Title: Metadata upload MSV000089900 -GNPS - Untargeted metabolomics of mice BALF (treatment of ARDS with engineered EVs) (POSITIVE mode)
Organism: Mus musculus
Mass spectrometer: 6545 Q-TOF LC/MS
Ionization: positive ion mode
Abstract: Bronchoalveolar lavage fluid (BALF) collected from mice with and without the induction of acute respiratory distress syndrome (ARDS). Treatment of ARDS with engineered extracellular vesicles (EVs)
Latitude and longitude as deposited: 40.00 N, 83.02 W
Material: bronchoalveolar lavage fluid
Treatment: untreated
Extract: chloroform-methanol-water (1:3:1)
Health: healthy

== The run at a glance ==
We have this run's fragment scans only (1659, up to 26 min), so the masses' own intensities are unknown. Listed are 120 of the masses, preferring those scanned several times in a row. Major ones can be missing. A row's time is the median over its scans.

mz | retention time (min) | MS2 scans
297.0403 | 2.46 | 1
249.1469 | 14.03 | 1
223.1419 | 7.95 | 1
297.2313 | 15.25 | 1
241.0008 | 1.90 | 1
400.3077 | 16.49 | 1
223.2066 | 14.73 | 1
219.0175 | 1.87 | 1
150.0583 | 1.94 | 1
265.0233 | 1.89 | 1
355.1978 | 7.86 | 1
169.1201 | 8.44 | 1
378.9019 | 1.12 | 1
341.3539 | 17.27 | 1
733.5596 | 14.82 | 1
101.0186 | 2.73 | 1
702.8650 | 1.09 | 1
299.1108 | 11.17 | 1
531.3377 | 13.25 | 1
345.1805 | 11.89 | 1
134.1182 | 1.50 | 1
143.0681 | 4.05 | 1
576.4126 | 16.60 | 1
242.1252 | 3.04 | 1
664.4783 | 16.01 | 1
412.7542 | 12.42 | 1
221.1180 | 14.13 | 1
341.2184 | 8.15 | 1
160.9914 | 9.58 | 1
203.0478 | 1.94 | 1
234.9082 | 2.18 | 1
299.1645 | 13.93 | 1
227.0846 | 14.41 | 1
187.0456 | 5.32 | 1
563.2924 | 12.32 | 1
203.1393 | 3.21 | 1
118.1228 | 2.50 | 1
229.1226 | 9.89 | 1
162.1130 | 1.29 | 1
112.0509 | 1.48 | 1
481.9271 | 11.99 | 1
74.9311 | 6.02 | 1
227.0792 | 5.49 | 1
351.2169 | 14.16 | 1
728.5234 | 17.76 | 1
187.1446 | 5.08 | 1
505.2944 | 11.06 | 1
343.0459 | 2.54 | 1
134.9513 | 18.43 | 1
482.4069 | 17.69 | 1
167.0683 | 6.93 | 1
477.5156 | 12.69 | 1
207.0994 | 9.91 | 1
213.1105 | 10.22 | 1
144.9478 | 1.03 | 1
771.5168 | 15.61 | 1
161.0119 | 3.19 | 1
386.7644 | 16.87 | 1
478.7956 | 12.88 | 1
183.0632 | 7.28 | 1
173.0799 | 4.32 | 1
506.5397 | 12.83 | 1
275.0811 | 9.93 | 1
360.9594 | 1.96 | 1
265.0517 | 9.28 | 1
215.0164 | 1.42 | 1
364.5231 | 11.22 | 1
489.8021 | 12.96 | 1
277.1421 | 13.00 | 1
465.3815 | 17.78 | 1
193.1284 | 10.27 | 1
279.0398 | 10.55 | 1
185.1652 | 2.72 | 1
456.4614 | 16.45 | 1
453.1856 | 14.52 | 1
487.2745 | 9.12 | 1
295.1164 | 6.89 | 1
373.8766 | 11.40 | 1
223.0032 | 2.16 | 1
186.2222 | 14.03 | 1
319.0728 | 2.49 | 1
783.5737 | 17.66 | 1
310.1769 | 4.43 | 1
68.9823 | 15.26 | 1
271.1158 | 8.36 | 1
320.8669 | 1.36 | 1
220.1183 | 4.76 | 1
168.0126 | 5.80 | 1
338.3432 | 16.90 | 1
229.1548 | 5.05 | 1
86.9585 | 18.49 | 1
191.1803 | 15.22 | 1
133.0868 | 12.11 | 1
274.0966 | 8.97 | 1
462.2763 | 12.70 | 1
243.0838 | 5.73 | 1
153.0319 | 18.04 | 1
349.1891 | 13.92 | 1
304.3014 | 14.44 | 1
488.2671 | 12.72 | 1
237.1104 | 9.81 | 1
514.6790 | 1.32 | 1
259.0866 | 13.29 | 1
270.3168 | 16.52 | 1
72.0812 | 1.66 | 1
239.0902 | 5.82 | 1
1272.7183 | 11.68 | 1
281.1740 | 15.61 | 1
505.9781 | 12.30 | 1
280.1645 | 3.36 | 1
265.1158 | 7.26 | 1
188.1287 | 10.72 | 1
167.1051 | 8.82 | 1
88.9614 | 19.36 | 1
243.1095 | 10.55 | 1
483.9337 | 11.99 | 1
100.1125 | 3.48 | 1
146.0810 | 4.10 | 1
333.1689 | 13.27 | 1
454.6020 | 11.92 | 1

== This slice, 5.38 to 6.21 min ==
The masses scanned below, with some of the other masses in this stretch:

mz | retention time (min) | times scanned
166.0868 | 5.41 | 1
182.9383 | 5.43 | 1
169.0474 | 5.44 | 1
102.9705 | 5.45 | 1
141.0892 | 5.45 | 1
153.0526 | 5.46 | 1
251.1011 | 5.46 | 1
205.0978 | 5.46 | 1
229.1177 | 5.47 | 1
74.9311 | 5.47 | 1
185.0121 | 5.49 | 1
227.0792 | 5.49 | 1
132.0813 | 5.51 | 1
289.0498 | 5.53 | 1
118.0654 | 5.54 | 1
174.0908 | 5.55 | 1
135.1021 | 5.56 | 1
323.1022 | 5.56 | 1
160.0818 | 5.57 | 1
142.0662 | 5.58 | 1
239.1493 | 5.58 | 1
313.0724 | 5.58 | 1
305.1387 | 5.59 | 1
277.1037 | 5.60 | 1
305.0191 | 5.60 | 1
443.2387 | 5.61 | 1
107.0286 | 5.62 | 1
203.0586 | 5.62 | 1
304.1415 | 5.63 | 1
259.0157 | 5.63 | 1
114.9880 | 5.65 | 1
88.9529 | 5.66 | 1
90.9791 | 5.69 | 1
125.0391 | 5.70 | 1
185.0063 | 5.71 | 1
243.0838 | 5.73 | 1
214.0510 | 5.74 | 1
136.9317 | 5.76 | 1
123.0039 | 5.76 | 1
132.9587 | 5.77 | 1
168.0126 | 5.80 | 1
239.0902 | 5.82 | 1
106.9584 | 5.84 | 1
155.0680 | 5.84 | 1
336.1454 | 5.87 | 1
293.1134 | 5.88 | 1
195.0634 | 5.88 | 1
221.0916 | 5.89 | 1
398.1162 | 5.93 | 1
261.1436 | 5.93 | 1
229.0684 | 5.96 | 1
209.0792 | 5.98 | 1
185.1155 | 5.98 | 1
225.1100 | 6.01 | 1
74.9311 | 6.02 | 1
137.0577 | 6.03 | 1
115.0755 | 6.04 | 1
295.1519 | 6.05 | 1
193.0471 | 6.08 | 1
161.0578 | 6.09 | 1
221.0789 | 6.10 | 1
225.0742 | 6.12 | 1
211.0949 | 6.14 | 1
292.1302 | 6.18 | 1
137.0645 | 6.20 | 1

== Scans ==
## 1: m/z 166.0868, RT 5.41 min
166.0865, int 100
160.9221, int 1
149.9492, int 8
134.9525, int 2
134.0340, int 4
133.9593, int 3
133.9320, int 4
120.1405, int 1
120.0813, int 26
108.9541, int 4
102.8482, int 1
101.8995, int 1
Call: Likely formula C9H11NO2 ([M+H]+, ion C9H12NO2+). Confidence 0.98.
Fragment ions:
120.0813: C8H10N+ loss of CH2O2
166.0865: precursor
Candidates for C9H11NO2 [M+H]+, with the chance of each:
Phenylalanine, NC(Cc1ccccc1)C(=O)O, p=14%
other, p=86%

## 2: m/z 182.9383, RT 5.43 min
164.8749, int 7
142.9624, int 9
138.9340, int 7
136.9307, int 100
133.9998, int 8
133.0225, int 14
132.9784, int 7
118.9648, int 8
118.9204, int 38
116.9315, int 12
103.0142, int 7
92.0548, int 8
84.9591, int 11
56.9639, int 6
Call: Reads as inorganic or metal-containing ion. Confidence 0.80.

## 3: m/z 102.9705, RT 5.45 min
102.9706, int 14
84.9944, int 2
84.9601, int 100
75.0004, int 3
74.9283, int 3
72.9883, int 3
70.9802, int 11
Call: Reads as inorganic or metal-containing ion. Confidence 0.80.

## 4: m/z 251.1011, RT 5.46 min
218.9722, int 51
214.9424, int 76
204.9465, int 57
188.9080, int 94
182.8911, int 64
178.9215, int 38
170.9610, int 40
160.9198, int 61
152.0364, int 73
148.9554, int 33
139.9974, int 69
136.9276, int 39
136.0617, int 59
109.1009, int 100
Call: Ion formula C10H16N2NaO4+; adduct and structure open. This ion alone may not settle the call. Much of the strong signal is not assigned to this ion.

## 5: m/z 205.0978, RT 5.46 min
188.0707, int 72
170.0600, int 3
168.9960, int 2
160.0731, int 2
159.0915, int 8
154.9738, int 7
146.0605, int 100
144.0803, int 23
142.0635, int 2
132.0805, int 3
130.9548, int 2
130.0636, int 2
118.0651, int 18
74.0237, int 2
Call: [M+H]+, C11H12N2O2, NC(Cc1c[nH]c2ccccc12)C(=O)O, Tryptophan [level 2] The isomer O=C(O)CNCc1c[nH]c2ccccc12 fits about as well. Belongs to Organoheterocyclic compounds > Indoles and derivatives.
Fragment ions:
74.0237: C2H4NO2+
118.0651: C8H8N+ loss of C3H5NO2
132.0805: C9H10N+ loss of C2H3NO2
144.0803: C10H10N+ loss of CH3NO2
146.0605: C9H8NO+ loss of C2H5NO
159.0915: C10H11N2+ loss of CH2O2
170.0600: C11H8NO+ loss of H2O + NH3
188.0707: C11H10NO2+ loss of NH3

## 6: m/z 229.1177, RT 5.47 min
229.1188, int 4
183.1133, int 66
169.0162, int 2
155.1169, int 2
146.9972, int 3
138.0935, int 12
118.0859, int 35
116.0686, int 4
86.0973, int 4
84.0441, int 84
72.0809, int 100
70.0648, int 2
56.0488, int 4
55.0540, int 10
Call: Ion formula C10H17N2O4+; adduct and structure open. Confidence 1.00. Class: Carboxylic acids and derivatives.
Fragment ions:
55.0540: C4H7+
72.0809: C4H10N+
84.0441: C4H6NO+
86.0973: C5H12N+
118.0859: C5H12NO2+
183.1133: C9H15N2O2+ loss of CH2O2
229.1188: precursor
Candidates for C10H16N2O4 [M+H]+, with the chance of each:
Pyroglutamylvaline, CC(C)C(NC(=O)C1CCC(=O)N1)C(=O)O, p=29%
3-(3,6-dioxo-5-propan-2-ylpiperazin-2-yl)propanoic acid, CC(C)C1NC(=O)C(CCC(=O)O)NC1=O, p=7%
other, p=64%

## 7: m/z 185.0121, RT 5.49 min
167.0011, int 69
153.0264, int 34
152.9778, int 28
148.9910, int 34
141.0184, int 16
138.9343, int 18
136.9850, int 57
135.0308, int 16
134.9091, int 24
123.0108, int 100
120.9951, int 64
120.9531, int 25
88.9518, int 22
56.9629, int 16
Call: Tentative composition C4H9O6S+.

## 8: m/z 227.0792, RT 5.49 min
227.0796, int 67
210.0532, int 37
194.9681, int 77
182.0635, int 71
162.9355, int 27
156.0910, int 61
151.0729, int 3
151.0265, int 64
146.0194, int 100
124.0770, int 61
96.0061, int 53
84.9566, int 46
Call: Appears at about the same time as scan 5, and together they fit one molecule, C11H12N2O2, as [M+H]+ there and [M+Na]+ here. The ion is then C11H12N2NaO2+.

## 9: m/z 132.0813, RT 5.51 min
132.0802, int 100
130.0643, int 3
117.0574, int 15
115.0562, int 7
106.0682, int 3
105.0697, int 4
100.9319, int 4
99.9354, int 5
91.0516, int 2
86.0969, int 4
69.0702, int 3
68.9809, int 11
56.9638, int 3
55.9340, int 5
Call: Ion formula C9H10N+; adduct and structure open.

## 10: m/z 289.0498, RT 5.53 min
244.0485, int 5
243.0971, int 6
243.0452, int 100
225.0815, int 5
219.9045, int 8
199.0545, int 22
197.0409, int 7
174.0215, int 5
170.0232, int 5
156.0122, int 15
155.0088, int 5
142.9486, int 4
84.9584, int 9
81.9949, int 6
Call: Likely formula C10H12N2O6S ([M+H]+, ion C10H13N2O6S+). Confidence 0.77.
Fragment ions:
155.0088: C5H3N2O4+
156.0122: C6H6NO2S+
174.0215: C6H8NO3S+
199.0545: C8H11N2O2S+ loss of C2H2O4
243.0452: C9H11N2O4S+ loss of CH2O2

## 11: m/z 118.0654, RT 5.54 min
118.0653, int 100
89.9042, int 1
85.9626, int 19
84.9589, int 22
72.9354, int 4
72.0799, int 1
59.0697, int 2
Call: Tentative composition C8H8N+.

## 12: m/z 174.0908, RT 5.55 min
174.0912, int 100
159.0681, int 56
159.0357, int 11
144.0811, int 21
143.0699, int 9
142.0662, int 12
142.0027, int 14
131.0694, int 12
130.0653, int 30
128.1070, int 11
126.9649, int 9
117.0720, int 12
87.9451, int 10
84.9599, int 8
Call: Likely formula C11H11NO ([M+H]+, ion C11H12NO+).

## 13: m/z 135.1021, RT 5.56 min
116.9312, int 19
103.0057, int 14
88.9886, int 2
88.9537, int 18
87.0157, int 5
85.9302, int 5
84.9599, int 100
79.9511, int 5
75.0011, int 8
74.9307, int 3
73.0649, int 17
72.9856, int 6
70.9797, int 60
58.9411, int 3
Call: Tentative composition C6H15O3+. Much of the strong signal is not assigned to this ion.

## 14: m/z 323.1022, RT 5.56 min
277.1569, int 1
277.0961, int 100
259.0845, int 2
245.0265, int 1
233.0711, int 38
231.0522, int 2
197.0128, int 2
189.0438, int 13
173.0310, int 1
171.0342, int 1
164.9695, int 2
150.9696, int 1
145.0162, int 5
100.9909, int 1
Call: Reads as metal adduct ion. Confidence 0.70.

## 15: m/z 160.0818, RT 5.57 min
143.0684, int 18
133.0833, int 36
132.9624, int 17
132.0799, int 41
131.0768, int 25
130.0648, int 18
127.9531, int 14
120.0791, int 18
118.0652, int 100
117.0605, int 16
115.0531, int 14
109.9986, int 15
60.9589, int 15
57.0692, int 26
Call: Unknown.

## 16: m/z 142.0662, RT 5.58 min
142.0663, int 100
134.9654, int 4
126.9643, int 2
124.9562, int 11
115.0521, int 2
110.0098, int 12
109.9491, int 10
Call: Tentative composition C10H8N+. Possibly formed in the source.

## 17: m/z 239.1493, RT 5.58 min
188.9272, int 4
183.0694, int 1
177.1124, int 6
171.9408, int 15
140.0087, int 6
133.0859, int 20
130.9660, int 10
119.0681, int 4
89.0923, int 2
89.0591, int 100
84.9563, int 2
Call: [M+H]+ of C10H22O6; best candidate, uncertain: pentaethylene glycol, OCCOCCOCCOCCOCCO. Confidence 0.64.
Fragment ions:
89.0591: C4H9O2+
133.0859: C6H13O3+
177.1124: C8H17O4+ loss of C2H6O2
Candidates for C10H22O6 [M+H]+, with the chance of each:
pentaethylene glycol, OCCOCCOCCOCCOCCO, p=64%
other, p=36%

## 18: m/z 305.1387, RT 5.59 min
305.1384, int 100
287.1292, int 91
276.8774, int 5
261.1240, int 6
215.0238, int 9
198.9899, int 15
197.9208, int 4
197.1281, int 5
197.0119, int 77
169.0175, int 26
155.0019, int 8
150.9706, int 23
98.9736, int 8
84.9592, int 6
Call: Tentative composition C17H21O5+.

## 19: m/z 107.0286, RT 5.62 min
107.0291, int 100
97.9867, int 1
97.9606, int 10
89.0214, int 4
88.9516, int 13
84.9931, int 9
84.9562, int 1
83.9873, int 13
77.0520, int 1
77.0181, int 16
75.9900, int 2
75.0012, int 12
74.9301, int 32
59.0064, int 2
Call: Mass differences fit CH2O to 77.0181, CH4O to 75.0012.

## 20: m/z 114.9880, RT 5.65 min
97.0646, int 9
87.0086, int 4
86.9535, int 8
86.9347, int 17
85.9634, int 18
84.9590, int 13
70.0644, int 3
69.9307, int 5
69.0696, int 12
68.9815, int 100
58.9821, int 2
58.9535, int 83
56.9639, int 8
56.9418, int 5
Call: Reads as inorganic or metal-containing ion. Confidence 0.80.

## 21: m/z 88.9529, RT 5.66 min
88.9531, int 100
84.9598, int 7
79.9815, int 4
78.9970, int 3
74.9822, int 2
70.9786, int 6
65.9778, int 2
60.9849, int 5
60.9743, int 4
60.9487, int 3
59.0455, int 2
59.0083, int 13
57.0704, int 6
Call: Reads as inorganic or metal-containing ion. A better scan would help confirm this. Confidence 0.73.

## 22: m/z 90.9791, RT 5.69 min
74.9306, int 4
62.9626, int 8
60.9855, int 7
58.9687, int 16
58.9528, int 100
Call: Reads as inorganic or metal-containing ion. Confidence 0.80.

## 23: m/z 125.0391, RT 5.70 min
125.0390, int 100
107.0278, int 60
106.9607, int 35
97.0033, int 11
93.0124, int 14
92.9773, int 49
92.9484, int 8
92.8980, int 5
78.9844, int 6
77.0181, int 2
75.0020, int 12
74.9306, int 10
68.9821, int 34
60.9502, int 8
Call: Probably not a sample metabolite as such: aluminium adduct ion, AlC2H10O4+. Confidence 0.79.

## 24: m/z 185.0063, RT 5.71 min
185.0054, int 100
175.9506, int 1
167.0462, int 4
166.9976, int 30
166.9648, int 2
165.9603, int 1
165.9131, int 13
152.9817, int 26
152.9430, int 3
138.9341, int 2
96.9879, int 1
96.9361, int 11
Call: Tentative composition C5H6NaO6+. This ion alone may not settle the call.

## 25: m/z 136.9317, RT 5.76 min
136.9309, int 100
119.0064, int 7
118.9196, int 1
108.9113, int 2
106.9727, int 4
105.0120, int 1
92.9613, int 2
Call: Reads as inorganic or metal-containing ion. Confidence 0.80.

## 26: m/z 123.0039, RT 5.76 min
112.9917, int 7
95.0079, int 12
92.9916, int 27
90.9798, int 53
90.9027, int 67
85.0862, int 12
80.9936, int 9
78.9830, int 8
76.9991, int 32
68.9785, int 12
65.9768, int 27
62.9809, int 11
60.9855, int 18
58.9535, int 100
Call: Mass differences fit CO to 95.0079, CH2O2 to 76.9991.

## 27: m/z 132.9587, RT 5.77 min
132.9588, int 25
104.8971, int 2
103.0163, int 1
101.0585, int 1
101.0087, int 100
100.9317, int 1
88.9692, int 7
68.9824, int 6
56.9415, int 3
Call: Reads as inorganic or metal-containing ion. A better scan would help confirm this. Confidence 0.71.

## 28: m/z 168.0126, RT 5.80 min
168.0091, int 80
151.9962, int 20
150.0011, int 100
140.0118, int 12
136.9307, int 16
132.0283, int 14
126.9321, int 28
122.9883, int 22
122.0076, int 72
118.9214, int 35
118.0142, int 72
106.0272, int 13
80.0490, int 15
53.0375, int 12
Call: Mass differences fit H2O to 150.0011, CH2O2 to 122.0076.

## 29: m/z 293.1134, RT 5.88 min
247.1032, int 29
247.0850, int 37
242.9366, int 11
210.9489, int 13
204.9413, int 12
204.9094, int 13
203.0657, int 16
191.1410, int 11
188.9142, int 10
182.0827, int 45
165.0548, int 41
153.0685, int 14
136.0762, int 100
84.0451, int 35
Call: Likely formula C14H16N2O5 ([M+H]+, ion C14H17N2O5+). Confidence 0.91. Class: Carboxylic acids and derivatives.
Fragment ions:
84.0451: C4H6NO+
136.0762: C8H10NO+
165.0548: C9H9O3+
182.0827: C12H10N2+•
203.0657: C7H11N2O5+ loss of C7H6
247.0850: C13H13NO4+•
Candidates for C14H18N2O6 [M+H-H2O]+, with the chance of each:
Glutamyltyrosine, NC(CCC(=O)NC(Cc1ccc(O)cc1)C(=O)O)C(=O)O, p=9%
alpha-Glutamyl-Tyrosine, NC(CCC(=O)O)C(=O)NC(Cc1ccc(O)cc1)C(=O)O, p=9%
other, p=82%

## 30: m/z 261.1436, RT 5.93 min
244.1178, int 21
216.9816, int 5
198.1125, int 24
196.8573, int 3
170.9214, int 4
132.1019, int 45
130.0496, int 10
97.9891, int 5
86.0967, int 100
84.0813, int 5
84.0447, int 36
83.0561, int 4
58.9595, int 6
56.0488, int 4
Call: [M+H]+ of gamma-Glutamylleucine (C11H20N2O5); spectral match. CC(C)CC(NC(=O)CCC(N)C(=O)O)C(=O)O Stereochemistry is not determined.
Fragment ions:
56.0488: C3H6N+
84.0447: C4H6NO+
86.0967: C5H12N+
130.0496: C5H8NO3+
132.1019: C6H14NO2+
198.1125: C10H16NO3+ loss of CH5NO2
244.1178: C11H18NO5+ loss of NH3

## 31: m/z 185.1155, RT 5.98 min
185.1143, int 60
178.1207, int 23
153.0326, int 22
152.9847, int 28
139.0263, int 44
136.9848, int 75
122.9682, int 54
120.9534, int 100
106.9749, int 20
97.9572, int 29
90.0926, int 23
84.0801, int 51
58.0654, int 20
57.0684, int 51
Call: Unknown.

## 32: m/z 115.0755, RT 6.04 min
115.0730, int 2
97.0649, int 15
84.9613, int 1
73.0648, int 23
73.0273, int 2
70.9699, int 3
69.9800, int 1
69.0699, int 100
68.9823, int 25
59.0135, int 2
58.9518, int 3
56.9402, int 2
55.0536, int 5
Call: Likely formula C6H10O2 ([M+H]+, ion C6H11O2+). Confidence 0.93.
Fragment ions:
55.0536: C4H7+ loss of C2H4O2
69.0699: C5H9+ loss of CH2O2
73.0648: C4H9O+ loss of C2H2O
97.0649: C6H9O+ loss of H2O
Candidates for C6H10O2 [M+H]+, with the chance of each:
Caprolactone, O=C1CCCCCO1, p=38%
5-Hexanolide, CC1CCCC(=O)O1, p=7%
Gamma-Caprolactone, CCC1CCC(=O)O1, p=5%
other, p=50%

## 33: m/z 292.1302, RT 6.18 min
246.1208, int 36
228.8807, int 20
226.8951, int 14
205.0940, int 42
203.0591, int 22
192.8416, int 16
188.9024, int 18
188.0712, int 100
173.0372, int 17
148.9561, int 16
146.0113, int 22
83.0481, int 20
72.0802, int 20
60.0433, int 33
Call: Likely formula C14H17N3O4 ([M+H]+, ion C14H18N3O4+). Confidence 0.87. Class: Carboxylic acids and derivatives.
Fragment ions:
60.0433: C2H6NO+
72.0802: C4H10N+
188.0712: C11H10NO2+
Candidates for C14H17N3O4 [M+H]+, with the chance of each:
NC(CO)C(=O)NC(Cc1c[nH]c2ccccc12)C(=O)O, p=43%
other, p=57%

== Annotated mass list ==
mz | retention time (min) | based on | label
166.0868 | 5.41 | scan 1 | probably C9H11NO2 [M+H]+
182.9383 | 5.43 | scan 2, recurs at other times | probably an inorganic or metal-containing ion (perhaps background, or a peak's tail)
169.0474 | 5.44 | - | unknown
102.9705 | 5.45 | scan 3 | probably an inorganic or metal-containing ion
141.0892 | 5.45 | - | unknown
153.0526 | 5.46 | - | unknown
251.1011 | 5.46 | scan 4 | probably C10H16N2NaO4+ (the spectrum may be mixed)
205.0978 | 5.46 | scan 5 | putatively Tryptophan or an isomer, C11H12N2O2 [M+H]+
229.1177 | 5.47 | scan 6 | C10H17N2O4+
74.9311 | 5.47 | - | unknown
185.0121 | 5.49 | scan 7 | tentatively C4H9O6S+
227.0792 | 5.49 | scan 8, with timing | probably [M+Na]+ of the molecule that gives 205.0978 (putatively Tryptophan or an isomer)
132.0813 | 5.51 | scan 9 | probably C9H10N+
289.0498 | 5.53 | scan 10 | probably C10H12N2O6S [M+H]+
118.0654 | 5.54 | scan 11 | tentatively C8H8N+
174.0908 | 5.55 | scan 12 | probably C11H11NO [M+H]+
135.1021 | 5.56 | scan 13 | tentatively C6H15O3+ (the spectrum may be mixed)
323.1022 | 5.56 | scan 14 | probably a metal adduct ion
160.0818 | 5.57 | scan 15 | unknown
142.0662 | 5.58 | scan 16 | tentatively C10H8N+
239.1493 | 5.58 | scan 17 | tentatively pentaethylene glycol, C10H22O6 [M+H]+, usually a lab contaminant
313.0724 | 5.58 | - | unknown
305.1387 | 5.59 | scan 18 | tentatively C17H21O5+
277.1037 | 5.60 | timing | probably [M+K]+ of the molecule that gives 239.1493 (tentatively pentaethylene glycol), usually a lab contaminant
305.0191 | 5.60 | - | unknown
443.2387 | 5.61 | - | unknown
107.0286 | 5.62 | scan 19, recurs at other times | unknown (perhaps background, or a peak's tail)
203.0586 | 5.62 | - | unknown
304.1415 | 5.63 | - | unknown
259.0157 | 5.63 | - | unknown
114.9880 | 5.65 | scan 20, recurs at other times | probably an inorganic or metal-containing ion (perhaps background, or a peak's tail)
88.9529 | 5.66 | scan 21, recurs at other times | probably an inorganic or metal-containing ion (perhaps background, or a peak's tail)
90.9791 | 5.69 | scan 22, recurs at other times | probably an inorganic or metal-containing ion (perhaps background, or a peak's tail)
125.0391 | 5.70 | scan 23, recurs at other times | probably an aluminium adduct ion (perhaps background, or a peak's tail)
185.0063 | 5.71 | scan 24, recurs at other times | tentatively C5H6NaO6+ (perhaps background, or a peak's tail)
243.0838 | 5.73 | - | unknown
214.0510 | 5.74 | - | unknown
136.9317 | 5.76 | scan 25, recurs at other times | probably an inorganic or metal-containing ion (perhaps background, or a peak's tail)
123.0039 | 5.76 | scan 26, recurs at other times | unknown (perhaps background, or a peak's tail)
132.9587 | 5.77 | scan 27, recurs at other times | probably an inorganic or metal-containing ion (perhaps background, or a peak's tail)
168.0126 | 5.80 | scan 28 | unknown
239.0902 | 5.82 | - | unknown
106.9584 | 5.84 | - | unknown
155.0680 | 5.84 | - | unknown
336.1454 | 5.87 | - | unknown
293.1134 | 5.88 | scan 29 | probably C14H16N2O5 [M+H]+
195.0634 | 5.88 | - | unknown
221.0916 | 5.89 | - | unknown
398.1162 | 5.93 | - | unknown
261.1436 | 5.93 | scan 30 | putatively gamma-Glutamylleucine or an isomer, C11H20N2O5 [M+H]+
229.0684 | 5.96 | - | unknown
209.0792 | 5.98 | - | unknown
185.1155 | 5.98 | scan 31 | unknown
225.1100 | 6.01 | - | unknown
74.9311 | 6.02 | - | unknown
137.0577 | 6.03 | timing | probably [M+Na]+ of the molecule that gives 115.0755 (C6H10O2)
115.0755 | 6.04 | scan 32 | probably C6H10O2 [M+H]+
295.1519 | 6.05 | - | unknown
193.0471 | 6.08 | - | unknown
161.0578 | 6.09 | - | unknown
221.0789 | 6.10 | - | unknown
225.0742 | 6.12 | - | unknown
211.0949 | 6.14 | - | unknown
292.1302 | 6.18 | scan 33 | probably C14H17N3O4 [M+H]+
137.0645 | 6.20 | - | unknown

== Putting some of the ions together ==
- At 5.46 min, 2 masses probably come from one molecule, putatively Tryptophan or an isomer (C11H12N2O2): 205.0978 [M+H]+ and 227.0792 [M+Na]+.
- At 5.58 min, 2 masses probably come from one molecule, tentatively pentaethylene glycol (C10H22O6), usually a lab contaminant: 239.1493 [M+H]+ and 277.1037 [M+K]+.
- At 6.04 min, 2 masses probably come from one molecule, C6H10O2: 115.0755 [M+H]+ and 137.0577 [M+Na]+.